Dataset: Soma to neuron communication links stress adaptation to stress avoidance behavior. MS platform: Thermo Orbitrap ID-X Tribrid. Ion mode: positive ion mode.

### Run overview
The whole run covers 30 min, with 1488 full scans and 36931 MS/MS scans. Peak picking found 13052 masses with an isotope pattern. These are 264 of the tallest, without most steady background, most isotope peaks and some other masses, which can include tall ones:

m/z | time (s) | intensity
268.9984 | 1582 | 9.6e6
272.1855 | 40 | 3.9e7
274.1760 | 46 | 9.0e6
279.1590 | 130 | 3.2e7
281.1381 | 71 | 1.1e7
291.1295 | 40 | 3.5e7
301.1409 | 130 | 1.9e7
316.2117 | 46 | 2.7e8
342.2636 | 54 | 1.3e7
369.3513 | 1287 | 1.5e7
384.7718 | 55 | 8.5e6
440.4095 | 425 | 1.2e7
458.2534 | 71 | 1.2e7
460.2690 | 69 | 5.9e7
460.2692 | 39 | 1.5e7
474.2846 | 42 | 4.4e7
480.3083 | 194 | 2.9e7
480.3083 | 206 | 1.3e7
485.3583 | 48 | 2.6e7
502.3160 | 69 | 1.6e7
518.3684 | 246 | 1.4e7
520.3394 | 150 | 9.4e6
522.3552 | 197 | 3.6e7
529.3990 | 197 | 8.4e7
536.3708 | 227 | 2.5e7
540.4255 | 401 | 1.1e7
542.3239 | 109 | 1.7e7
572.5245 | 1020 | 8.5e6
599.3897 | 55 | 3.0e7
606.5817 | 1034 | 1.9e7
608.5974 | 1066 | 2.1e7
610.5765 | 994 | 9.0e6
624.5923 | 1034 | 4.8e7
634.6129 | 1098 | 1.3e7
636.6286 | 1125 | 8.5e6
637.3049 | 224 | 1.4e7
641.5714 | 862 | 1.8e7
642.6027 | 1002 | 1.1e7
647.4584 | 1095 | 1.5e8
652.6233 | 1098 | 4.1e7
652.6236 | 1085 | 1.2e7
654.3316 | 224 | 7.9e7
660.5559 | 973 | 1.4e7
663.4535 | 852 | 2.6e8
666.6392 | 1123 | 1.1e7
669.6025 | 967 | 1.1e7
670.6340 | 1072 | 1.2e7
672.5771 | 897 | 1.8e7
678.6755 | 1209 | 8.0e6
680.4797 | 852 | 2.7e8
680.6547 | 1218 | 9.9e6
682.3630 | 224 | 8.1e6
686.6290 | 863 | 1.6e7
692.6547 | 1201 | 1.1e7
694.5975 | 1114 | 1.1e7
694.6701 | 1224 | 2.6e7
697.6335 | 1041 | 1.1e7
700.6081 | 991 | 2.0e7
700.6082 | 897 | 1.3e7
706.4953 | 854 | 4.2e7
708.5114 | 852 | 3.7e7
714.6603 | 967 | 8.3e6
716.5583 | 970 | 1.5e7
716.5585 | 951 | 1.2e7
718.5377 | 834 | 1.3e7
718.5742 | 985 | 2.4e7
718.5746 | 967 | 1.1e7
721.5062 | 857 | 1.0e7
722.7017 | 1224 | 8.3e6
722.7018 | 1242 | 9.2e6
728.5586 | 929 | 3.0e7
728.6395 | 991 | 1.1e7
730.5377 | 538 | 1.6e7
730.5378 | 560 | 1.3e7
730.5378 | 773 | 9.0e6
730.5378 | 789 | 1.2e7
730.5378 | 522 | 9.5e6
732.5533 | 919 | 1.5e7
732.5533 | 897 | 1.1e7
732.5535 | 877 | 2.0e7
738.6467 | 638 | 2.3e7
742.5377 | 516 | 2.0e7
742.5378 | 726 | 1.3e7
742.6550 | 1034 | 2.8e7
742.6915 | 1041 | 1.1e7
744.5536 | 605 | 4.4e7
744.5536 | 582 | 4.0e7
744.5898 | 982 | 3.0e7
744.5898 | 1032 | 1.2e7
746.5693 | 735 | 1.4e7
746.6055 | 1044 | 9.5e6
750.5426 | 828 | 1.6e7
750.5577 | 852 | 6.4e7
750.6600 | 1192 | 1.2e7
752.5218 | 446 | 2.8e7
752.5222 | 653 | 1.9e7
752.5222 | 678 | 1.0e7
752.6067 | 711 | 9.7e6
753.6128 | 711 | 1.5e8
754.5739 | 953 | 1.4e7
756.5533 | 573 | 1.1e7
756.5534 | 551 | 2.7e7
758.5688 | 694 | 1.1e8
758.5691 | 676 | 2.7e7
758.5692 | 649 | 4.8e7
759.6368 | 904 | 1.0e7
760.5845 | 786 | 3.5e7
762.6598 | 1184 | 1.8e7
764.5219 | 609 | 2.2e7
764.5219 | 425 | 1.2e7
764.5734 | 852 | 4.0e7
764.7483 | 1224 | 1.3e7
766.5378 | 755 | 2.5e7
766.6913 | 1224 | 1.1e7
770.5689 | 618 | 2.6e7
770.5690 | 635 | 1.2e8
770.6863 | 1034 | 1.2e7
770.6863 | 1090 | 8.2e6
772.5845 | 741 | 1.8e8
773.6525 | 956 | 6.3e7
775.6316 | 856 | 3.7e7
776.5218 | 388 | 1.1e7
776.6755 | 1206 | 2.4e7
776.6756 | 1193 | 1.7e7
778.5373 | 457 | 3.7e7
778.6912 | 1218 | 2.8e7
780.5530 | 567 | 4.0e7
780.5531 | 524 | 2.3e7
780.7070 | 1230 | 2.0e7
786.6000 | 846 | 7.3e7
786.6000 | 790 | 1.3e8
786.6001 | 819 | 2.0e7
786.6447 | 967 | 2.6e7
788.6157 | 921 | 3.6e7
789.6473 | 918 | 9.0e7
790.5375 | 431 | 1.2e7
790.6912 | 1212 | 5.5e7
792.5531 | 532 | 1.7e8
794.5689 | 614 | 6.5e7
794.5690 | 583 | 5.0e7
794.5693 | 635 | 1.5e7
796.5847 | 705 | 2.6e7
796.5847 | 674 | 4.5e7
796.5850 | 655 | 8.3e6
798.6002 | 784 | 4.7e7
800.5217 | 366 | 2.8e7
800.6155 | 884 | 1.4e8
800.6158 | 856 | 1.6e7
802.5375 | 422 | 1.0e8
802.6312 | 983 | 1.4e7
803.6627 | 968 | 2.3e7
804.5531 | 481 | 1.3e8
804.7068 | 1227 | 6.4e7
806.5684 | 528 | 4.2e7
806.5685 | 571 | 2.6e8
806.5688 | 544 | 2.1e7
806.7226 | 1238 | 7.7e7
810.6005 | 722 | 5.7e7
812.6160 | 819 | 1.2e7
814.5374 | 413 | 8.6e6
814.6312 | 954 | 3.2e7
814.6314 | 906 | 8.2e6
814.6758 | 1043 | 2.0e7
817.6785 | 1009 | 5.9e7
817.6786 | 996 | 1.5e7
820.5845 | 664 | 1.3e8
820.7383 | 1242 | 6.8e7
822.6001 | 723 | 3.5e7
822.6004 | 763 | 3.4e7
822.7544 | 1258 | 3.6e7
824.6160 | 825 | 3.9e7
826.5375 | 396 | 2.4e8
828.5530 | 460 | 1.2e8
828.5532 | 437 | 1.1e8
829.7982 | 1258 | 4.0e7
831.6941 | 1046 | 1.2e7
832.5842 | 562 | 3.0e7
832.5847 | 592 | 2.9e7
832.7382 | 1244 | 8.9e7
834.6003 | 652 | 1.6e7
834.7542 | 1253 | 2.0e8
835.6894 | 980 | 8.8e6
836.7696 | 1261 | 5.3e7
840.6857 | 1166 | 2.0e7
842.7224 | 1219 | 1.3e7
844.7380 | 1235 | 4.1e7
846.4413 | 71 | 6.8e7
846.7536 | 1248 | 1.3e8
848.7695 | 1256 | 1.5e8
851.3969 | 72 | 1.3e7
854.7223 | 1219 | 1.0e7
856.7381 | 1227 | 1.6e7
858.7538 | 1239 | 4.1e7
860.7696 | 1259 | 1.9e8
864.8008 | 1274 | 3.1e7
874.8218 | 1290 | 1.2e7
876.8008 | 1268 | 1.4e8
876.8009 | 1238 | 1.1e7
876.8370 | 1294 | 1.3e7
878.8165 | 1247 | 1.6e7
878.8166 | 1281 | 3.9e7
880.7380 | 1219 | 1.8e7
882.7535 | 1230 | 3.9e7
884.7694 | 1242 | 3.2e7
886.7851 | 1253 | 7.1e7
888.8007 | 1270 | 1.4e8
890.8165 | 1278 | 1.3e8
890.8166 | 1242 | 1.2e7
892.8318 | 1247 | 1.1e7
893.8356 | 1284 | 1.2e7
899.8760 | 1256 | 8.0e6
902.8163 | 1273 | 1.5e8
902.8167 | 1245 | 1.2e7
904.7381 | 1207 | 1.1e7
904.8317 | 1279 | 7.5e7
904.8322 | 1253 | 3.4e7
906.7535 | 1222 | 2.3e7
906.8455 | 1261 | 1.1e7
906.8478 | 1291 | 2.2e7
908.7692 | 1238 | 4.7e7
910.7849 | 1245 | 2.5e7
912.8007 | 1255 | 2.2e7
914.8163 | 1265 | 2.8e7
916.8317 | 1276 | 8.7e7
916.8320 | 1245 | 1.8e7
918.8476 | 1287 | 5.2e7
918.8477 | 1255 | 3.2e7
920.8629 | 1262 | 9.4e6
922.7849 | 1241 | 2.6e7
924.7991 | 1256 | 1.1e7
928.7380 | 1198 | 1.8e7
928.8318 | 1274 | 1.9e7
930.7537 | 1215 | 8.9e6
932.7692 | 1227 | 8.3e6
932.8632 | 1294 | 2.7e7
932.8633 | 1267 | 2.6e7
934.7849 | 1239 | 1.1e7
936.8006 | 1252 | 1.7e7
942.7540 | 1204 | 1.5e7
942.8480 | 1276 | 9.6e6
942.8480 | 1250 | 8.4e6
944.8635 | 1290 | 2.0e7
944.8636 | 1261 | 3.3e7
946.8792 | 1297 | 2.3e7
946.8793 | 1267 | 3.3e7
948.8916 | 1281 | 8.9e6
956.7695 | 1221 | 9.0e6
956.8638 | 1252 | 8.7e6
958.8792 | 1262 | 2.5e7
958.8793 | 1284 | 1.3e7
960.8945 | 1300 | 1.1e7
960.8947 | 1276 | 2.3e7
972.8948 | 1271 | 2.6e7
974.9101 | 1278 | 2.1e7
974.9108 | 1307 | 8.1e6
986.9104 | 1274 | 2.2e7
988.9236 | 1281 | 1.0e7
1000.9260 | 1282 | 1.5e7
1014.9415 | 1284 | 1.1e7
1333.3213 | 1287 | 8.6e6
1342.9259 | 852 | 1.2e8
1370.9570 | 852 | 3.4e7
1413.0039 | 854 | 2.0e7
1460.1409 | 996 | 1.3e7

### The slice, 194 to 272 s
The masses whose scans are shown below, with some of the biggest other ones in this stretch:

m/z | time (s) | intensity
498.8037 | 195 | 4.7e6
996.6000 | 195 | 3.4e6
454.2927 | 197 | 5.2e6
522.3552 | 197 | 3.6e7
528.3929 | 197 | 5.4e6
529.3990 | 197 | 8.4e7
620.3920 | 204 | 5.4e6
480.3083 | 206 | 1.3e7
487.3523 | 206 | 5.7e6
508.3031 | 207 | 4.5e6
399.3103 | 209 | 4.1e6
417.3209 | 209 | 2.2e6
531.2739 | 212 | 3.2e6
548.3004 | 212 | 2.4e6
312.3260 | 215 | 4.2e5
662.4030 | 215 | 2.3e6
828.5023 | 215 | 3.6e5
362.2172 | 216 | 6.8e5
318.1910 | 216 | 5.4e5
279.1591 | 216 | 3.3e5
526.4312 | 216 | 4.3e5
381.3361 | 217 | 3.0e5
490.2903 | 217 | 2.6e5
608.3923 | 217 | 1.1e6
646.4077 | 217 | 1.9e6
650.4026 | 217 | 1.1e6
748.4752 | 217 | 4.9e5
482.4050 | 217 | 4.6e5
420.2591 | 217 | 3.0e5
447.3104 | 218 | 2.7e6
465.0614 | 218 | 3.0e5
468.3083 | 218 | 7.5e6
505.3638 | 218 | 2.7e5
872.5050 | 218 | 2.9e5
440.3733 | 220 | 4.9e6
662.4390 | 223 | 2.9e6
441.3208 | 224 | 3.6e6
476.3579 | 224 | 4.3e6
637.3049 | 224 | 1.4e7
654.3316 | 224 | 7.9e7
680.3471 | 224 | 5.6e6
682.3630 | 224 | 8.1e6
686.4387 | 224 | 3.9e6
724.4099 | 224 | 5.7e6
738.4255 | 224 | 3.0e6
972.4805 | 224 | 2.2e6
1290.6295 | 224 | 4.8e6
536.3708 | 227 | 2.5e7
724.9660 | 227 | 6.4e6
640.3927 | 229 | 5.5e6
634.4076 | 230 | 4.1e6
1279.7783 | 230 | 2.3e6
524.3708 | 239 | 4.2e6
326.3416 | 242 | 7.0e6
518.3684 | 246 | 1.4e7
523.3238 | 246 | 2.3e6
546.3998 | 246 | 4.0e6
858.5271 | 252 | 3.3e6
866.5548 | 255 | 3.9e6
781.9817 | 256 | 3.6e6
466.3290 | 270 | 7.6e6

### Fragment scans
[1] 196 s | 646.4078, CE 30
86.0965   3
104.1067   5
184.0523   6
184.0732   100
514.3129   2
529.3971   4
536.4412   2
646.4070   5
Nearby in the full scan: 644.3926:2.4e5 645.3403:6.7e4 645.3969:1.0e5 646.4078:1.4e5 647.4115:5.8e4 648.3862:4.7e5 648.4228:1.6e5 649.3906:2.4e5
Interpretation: Ion formula probably C33H61NO9P+.
Peak assignments:
104.1067 C5H14NO+
184.0732 C5H15NO4P+
646.4070 precursor

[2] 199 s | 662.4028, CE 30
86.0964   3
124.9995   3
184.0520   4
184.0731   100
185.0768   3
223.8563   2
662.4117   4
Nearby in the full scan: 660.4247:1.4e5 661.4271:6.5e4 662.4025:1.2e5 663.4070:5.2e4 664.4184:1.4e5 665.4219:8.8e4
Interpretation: Ion C33H61NO10P+, likely [M+H]+ of C33H60NO10P; structure open. (p = 0.89).
Peak assignments:
184.0731 C5H15NO4P+

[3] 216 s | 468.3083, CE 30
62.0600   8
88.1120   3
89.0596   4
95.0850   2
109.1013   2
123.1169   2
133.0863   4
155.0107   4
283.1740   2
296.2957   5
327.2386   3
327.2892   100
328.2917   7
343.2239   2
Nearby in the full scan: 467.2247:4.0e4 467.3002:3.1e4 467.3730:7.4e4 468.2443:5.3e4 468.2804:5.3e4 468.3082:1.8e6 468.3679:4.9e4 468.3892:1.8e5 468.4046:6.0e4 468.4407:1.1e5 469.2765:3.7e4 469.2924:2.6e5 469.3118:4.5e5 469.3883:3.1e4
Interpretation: Level 3: LPE 17:0 | C22H46NO7P | [M+H]+. The spectrum gives chain length, not branching or attachment site.
Peak assignments:
62.0600 C2H8NO+
89.0596 C4H9O2+
133.0863 C6H13O3+
155.0107 C3H8O5P+
327.2892 C20H39O3+

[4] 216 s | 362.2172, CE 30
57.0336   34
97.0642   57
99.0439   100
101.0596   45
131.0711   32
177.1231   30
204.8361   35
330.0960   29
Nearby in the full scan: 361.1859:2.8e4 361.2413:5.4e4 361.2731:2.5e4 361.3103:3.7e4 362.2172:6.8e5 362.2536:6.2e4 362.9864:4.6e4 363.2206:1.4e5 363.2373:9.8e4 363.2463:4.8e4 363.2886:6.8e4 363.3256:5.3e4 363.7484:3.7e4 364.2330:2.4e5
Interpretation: Ion formula C17H32NO7+; adduct and structure open. This scan alone may not settle the call. (p = 0.95).
Chance of each structure for C17H28O7 [M+NH4]+:
0.10 [6-oxo-6-(2-prop-2-enoyloxyethoxy)hexyl] 6-hydroxyhexanoate, C=CC(=O)OCCOC(=O)CCCCCOC(=O)CCCCCO
0.04 C=CC(=O)OCCCOC(C1COC(C)(C)O1)C1COC(C)(C)O1
0.86 none of these
Peak assignments:
57.0336 C3H5O+
97.0642 C6H9O+
99.0439 C5H7O2+
101.0596 C5H9O2+

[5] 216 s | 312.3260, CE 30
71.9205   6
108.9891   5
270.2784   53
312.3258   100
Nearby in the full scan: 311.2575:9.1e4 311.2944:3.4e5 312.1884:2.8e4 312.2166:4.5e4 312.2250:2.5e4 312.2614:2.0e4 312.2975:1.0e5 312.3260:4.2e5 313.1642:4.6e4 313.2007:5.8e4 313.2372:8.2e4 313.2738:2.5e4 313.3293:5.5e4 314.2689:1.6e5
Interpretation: Ion formula C20H42NO+; adduct and structure open. (p = 0.99).
Peak assignments:
270.2784 C17H36NO+
312.3258 precursor

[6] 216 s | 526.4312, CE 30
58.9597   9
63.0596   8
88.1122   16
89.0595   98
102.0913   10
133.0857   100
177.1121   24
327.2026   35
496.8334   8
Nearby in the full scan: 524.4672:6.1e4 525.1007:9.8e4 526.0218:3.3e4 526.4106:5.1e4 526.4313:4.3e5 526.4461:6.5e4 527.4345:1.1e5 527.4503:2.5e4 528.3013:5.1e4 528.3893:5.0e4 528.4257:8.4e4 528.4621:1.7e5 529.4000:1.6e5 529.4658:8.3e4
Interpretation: Ion C27H60NO8+, likely [M+NH4]+ of C27H56O8; structure open. (p = 0.96).
Chance of each structure for C27H56O8 [M+NH4]+:
0.19 CCCCCCCCCCCCCOCCOCCOCCOCCOCCOCCOCCO
0.10 CCCCCCCCCCCC(C)OCCOCCOCCOCCOCCOCCOCCO (in silico)
0.71 none of these

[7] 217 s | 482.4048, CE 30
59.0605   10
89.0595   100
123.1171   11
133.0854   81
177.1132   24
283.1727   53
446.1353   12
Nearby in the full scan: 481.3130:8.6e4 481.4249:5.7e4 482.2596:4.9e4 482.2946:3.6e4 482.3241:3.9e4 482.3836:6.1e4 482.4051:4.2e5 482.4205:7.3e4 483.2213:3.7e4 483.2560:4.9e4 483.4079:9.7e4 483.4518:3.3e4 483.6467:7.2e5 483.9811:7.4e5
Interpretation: Ion C25H56NO7+, likely [M+NH4]+ of C25H52O7; structure open. (p = 0.92).
Chance of each structure for C25H52O7 [M+NH4]+:
0.28 CCCCCCCCCCCCCOCCOCCOCCOCCOCCOCCO
0.06 CCCCCCCCCCCC(C)OCCOCCOCCOCCOCCOCCO (in silico)
0.66 none of these
Peak assignments:
123.1171 C9H15+

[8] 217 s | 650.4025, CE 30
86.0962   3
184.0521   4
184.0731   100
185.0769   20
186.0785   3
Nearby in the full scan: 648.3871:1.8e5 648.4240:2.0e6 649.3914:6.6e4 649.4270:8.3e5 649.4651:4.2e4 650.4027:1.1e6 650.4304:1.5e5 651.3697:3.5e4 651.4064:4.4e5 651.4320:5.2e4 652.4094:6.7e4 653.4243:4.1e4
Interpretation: Likely the lipid PC 24:2;O2 (C32H61NO10P, [M]+). (p = 0.86).
Peak assignments:
184.0731 C5H15NO4P+

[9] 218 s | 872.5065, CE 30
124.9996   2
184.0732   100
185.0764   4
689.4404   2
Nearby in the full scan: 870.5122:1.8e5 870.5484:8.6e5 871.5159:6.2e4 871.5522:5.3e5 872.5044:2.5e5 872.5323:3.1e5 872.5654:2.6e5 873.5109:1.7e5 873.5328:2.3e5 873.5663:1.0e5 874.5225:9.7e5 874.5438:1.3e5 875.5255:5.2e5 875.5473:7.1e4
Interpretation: Ion formula probably C46H76NNaO11P+. This ion alone may not settle the call. (p = 0.69) The spectrum may be mixed.

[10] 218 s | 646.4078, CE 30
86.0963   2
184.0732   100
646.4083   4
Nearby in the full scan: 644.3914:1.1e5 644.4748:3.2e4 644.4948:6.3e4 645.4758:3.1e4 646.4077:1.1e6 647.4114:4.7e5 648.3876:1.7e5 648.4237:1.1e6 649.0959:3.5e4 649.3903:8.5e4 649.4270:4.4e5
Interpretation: Ion formula probably C33H61NO9P+.
Peak assignments:
184.0732 C5H15NO4P+
646.4083 precursor

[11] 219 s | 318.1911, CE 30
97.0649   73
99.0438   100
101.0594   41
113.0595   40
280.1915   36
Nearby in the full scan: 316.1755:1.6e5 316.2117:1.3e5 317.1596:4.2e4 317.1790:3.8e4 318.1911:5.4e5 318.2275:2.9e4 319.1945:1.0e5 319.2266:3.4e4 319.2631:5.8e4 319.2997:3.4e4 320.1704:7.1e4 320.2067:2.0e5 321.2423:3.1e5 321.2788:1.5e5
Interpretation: Ion formula probably C15H28NO6+. (p = 0.86).
Peak assignments:
97.0649 C6H9O+
99.0438 C5H7O2+
101.0594 C5H9O2+
113.0595 C6H9O2+

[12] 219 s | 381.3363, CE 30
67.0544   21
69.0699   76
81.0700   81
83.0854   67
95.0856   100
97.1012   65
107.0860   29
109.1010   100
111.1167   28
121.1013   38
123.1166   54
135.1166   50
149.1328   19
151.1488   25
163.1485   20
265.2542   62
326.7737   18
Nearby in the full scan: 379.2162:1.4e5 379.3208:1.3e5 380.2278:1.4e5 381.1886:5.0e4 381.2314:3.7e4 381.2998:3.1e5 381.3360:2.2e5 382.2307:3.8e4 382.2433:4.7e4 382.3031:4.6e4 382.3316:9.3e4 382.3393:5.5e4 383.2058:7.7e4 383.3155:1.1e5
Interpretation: Ion formula C24H45O3+; adduct and structure open. (p = 1.00).
Peak assignments:
67.0544 C5H7+
69.0699 C5H9+
81.0700 C6H9+
83.0854 C6H11+
95.0856 C7H11+
97.1012 C7H13+
107.0860 C8H11+
109.1010 C8H13+
111.1167 C8H15+
121.1013 C9H13+
123.1166 C9H15+
135.1166 C10H15+
149.1328 C11H17+
151.1488 C11H19+
163.1485 C12H19+

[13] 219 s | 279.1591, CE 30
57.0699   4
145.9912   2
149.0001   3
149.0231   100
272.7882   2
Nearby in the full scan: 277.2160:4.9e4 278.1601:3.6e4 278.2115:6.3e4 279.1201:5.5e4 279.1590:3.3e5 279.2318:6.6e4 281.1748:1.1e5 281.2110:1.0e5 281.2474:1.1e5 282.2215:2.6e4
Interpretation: Ion C16H23O4+, likely [M+H]+ of C16H22O4; structure open. (p = 0.78).
Peak assignments:
149.0231 C8H5O3+

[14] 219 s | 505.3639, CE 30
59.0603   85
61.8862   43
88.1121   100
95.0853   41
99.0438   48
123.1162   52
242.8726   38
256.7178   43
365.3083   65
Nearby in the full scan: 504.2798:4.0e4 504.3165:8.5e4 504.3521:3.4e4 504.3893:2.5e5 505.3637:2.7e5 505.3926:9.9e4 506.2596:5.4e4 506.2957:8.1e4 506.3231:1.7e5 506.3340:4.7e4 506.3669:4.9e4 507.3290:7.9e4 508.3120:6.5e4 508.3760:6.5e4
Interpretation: Ion formula probably C29H49N2O5+. This ion alone may not settle the call. (p = 0.61).
Peak assignments:
59.0603 C2H7N2+
88.1121 C5H14N+
95.0853 C7H11+
99.0438 C5H7O2+
123.1162 C9H15+

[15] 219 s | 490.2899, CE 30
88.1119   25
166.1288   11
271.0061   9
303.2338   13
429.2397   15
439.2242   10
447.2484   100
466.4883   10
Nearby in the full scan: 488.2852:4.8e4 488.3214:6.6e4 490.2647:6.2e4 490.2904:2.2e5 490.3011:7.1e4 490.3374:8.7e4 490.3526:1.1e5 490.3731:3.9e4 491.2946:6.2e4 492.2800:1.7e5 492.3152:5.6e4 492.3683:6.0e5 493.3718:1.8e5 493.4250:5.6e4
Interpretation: Comes out with scan 3, and together they fit one molecule, C22H46NO7P, as [M+H]+ there and [M+Na]+ here. A weak lead: LPE 17:0, C22H46NO7P, [M+Na]+. This scan alone may not settle the call. (p = 0.66) The spectrum may be mixed.
Peak assignments:
88.1119 C5H14N+
447.2484 C20H41NaO7P+

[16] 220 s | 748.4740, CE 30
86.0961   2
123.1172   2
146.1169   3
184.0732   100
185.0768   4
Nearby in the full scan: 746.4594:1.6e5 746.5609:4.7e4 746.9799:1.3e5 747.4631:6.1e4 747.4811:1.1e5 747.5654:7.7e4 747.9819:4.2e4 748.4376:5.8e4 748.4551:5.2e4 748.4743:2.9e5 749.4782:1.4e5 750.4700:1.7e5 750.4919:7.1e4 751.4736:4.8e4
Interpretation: A weak lead: PC 30:3;O3, C38H70NO11P, [M+H]+. (p = 0.59).
Peak assignments:
184.0732 C5H15NO4P+

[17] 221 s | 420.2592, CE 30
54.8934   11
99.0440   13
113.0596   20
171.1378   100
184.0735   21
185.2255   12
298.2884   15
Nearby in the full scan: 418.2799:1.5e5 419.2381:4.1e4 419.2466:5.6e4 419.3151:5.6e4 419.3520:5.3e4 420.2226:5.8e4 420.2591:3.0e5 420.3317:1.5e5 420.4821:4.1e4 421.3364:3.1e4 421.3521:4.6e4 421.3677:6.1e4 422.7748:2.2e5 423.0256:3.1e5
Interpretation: Ion formula probably C20H38NO8+. This scan alone may not settle the call. (p = 0.75).
Peak assignments:
99.0440 C5H7O2+
113.0596 C6H9O2+
171.1378 C10H19O2+
185.2255 C13H29+

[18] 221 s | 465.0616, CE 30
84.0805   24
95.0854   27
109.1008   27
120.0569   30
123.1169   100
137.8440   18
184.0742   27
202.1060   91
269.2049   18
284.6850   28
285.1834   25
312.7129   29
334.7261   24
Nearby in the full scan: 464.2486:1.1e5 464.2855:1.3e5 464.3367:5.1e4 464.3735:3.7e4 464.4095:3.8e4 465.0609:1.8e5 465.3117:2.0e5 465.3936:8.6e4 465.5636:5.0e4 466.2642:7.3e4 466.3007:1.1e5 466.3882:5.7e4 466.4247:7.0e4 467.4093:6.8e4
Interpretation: By mass alone: 123.1169 C9H15+, 109.1008 C8H13+, 95.0854 C7H11+, 84.0805 C5H10N+. Possible markers: 84.0805 (lysine or pipecolate immonium). The spectrum may be mixed.

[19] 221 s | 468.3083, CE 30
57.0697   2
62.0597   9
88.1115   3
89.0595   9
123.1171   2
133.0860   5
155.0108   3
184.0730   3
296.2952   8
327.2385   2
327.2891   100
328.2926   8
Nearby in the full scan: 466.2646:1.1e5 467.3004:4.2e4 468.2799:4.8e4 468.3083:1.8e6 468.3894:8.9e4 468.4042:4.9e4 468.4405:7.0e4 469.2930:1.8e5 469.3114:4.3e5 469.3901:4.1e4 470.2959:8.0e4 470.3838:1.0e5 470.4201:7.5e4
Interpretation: Level 3: LPE 17:0 | C22H46NO7P | [M+H]+. Branching and the place of the chain on the backbone are not determined.
Peak assignments:
62.0597 C2H8NO+
89.0595 C4H9O2+
133.0860 C6H13O3+
296.2952 C19H38NO+
327.2891 C20H39O3+

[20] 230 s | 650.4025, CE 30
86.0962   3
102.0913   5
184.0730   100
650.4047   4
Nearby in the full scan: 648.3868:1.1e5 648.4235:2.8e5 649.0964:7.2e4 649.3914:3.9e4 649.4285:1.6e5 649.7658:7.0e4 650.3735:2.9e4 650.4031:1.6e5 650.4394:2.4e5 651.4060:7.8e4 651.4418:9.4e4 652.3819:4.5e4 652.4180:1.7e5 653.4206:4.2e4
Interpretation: Likely the lipid PC 24:2;O2 (C32H61NO10P, [M]+). (p = 0.90) The spectrum may be mixed.
Peak assignments:
102.0913 C5H12NO+
184.0730 C5H15NO4P+
650.4047 precursor

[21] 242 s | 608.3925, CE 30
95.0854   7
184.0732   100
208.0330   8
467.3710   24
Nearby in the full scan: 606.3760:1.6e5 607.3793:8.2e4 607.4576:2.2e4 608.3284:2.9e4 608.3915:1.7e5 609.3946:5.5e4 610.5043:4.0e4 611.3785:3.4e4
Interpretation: Ion formula C30H59NO9P+; adduct and structure open. (p = 0.95).
Peak assignments:
95.0854 C7H11+
184.0732 C5H15NO4P+
467.3710 C28H51O5+

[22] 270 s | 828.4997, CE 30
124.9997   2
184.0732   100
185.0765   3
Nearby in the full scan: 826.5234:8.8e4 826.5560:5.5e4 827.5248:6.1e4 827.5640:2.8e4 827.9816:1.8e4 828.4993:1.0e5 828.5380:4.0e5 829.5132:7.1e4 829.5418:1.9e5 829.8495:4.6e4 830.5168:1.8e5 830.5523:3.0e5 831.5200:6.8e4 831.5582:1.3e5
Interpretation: Ion formula C41H76NNaO12P+; adduct and structure open. This ion alone may not settle the call. (p = 0.90)

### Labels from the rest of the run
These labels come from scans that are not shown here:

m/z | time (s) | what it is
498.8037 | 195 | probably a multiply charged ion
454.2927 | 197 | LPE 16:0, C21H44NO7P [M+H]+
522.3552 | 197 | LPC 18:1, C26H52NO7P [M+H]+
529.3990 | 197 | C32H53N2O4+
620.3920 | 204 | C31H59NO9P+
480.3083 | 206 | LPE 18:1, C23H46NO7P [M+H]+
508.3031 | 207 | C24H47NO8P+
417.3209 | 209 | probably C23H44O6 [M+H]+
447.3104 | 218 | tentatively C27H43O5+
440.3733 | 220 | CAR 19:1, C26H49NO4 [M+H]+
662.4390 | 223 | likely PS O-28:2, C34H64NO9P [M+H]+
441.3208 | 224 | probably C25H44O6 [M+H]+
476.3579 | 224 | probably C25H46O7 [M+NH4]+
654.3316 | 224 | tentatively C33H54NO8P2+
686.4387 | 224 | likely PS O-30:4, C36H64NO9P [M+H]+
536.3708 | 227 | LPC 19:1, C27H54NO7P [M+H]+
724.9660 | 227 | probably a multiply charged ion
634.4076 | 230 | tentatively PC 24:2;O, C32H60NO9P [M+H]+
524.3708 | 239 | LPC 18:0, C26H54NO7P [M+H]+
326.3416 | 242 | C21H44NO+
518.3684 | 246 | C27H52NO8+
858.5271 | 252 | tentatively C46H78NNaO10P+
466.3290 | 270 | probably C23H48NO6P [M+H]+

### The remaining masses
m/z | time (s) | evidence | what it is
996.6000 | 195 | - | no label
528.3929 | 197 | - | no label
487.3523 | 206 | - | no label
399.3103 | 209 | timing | probably [M+H-H2O]+ of the molecule that gives 417.3209 (C23H44O6)
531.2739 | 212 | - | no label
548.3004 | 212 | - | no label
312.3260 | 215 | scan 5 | C20H42NO+
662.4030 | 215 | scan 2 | probably C33H60NO10P [M+H]+
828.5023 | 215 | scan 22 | probably C41H76NNaO12P+
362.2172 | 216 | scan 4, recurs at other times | probably C17H32NO7+ (perhaps background, or a peak's tail)
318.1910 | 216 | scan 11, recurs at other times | tentatively C15H28NO6+ (perhaps background, or a peak's tail)
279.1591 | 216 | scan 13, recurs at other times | probably C16H22O4 [M+H]+ (perhaps background, or a peak's tail)
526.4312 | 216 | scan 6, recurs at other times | probably C27H56O8 [M+NH4]+ (perhaps background, or a peak's tail)
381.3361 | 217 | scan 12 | C24H45O3+
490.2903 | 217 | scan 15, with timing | probably [M+Na]+ of the molecule that gives 468.3083 (LPE 17:0)
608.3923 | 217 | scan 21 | C30H59NO9P+
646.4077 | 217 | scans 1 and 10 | tentatively C33H61NO9P+
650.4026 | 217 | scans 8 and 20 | likely PC 24:2;O2, C32H61NO10P [M]+
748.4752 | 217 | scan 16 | tentatively PC 30:3;O3, C38H70NO11P [M+H]+
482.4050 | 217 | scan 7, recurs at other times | probably C25H52O7 [M+NH4]+ (perhaps background, or a peak's tail)
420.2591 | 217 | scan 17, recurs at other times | tentatively C20H38NO8+ (perhaps background, or a peak's tail)
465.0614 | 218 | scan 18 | no label
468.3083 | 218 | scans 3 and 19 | LPE 17:0, C22H46NO7P [M+H]+
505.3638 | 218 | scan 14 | tentatively C29H49N2O5+
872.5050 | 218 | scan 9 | tentatively C46H76NNaO11P+ (the spectrum may be mixed)
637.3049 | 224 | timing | probably [M+H]+ of the molecule that gives 654.3316 (tentatively C33H50O8P2)
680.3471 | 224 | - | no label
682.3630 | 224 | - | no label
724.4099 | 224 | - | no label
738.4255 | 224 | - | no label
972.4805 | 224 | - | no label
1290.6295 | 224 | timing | probably [2M+NH4]+ of the molecule that gives 654.3316 (tentatively C33H50O8P2)
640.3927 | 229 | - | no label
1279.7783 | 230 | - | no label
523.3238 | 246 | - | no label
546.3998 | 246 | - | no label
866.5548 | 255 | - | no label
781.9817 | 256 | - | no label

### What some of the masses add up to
- At 209 s, 2 masses probably come from one molecule, C23H44O6: 417.3209 [M+H]+ and 399.3103 [M+H-H2O]+.
- At 218 s, 2 masses probably come from one molecule, LPE 17:0 (C22H46NO7P): 468.3083 [M+H]+ and 490.2903 [M+Na]+.
- At 224 s, 3 masses probably come from one molecule, C33H50O8P2: 654.3316 [M+NH4]+, 637.3049 [M+H]+ and 1290.6295 [2M+NH4]+.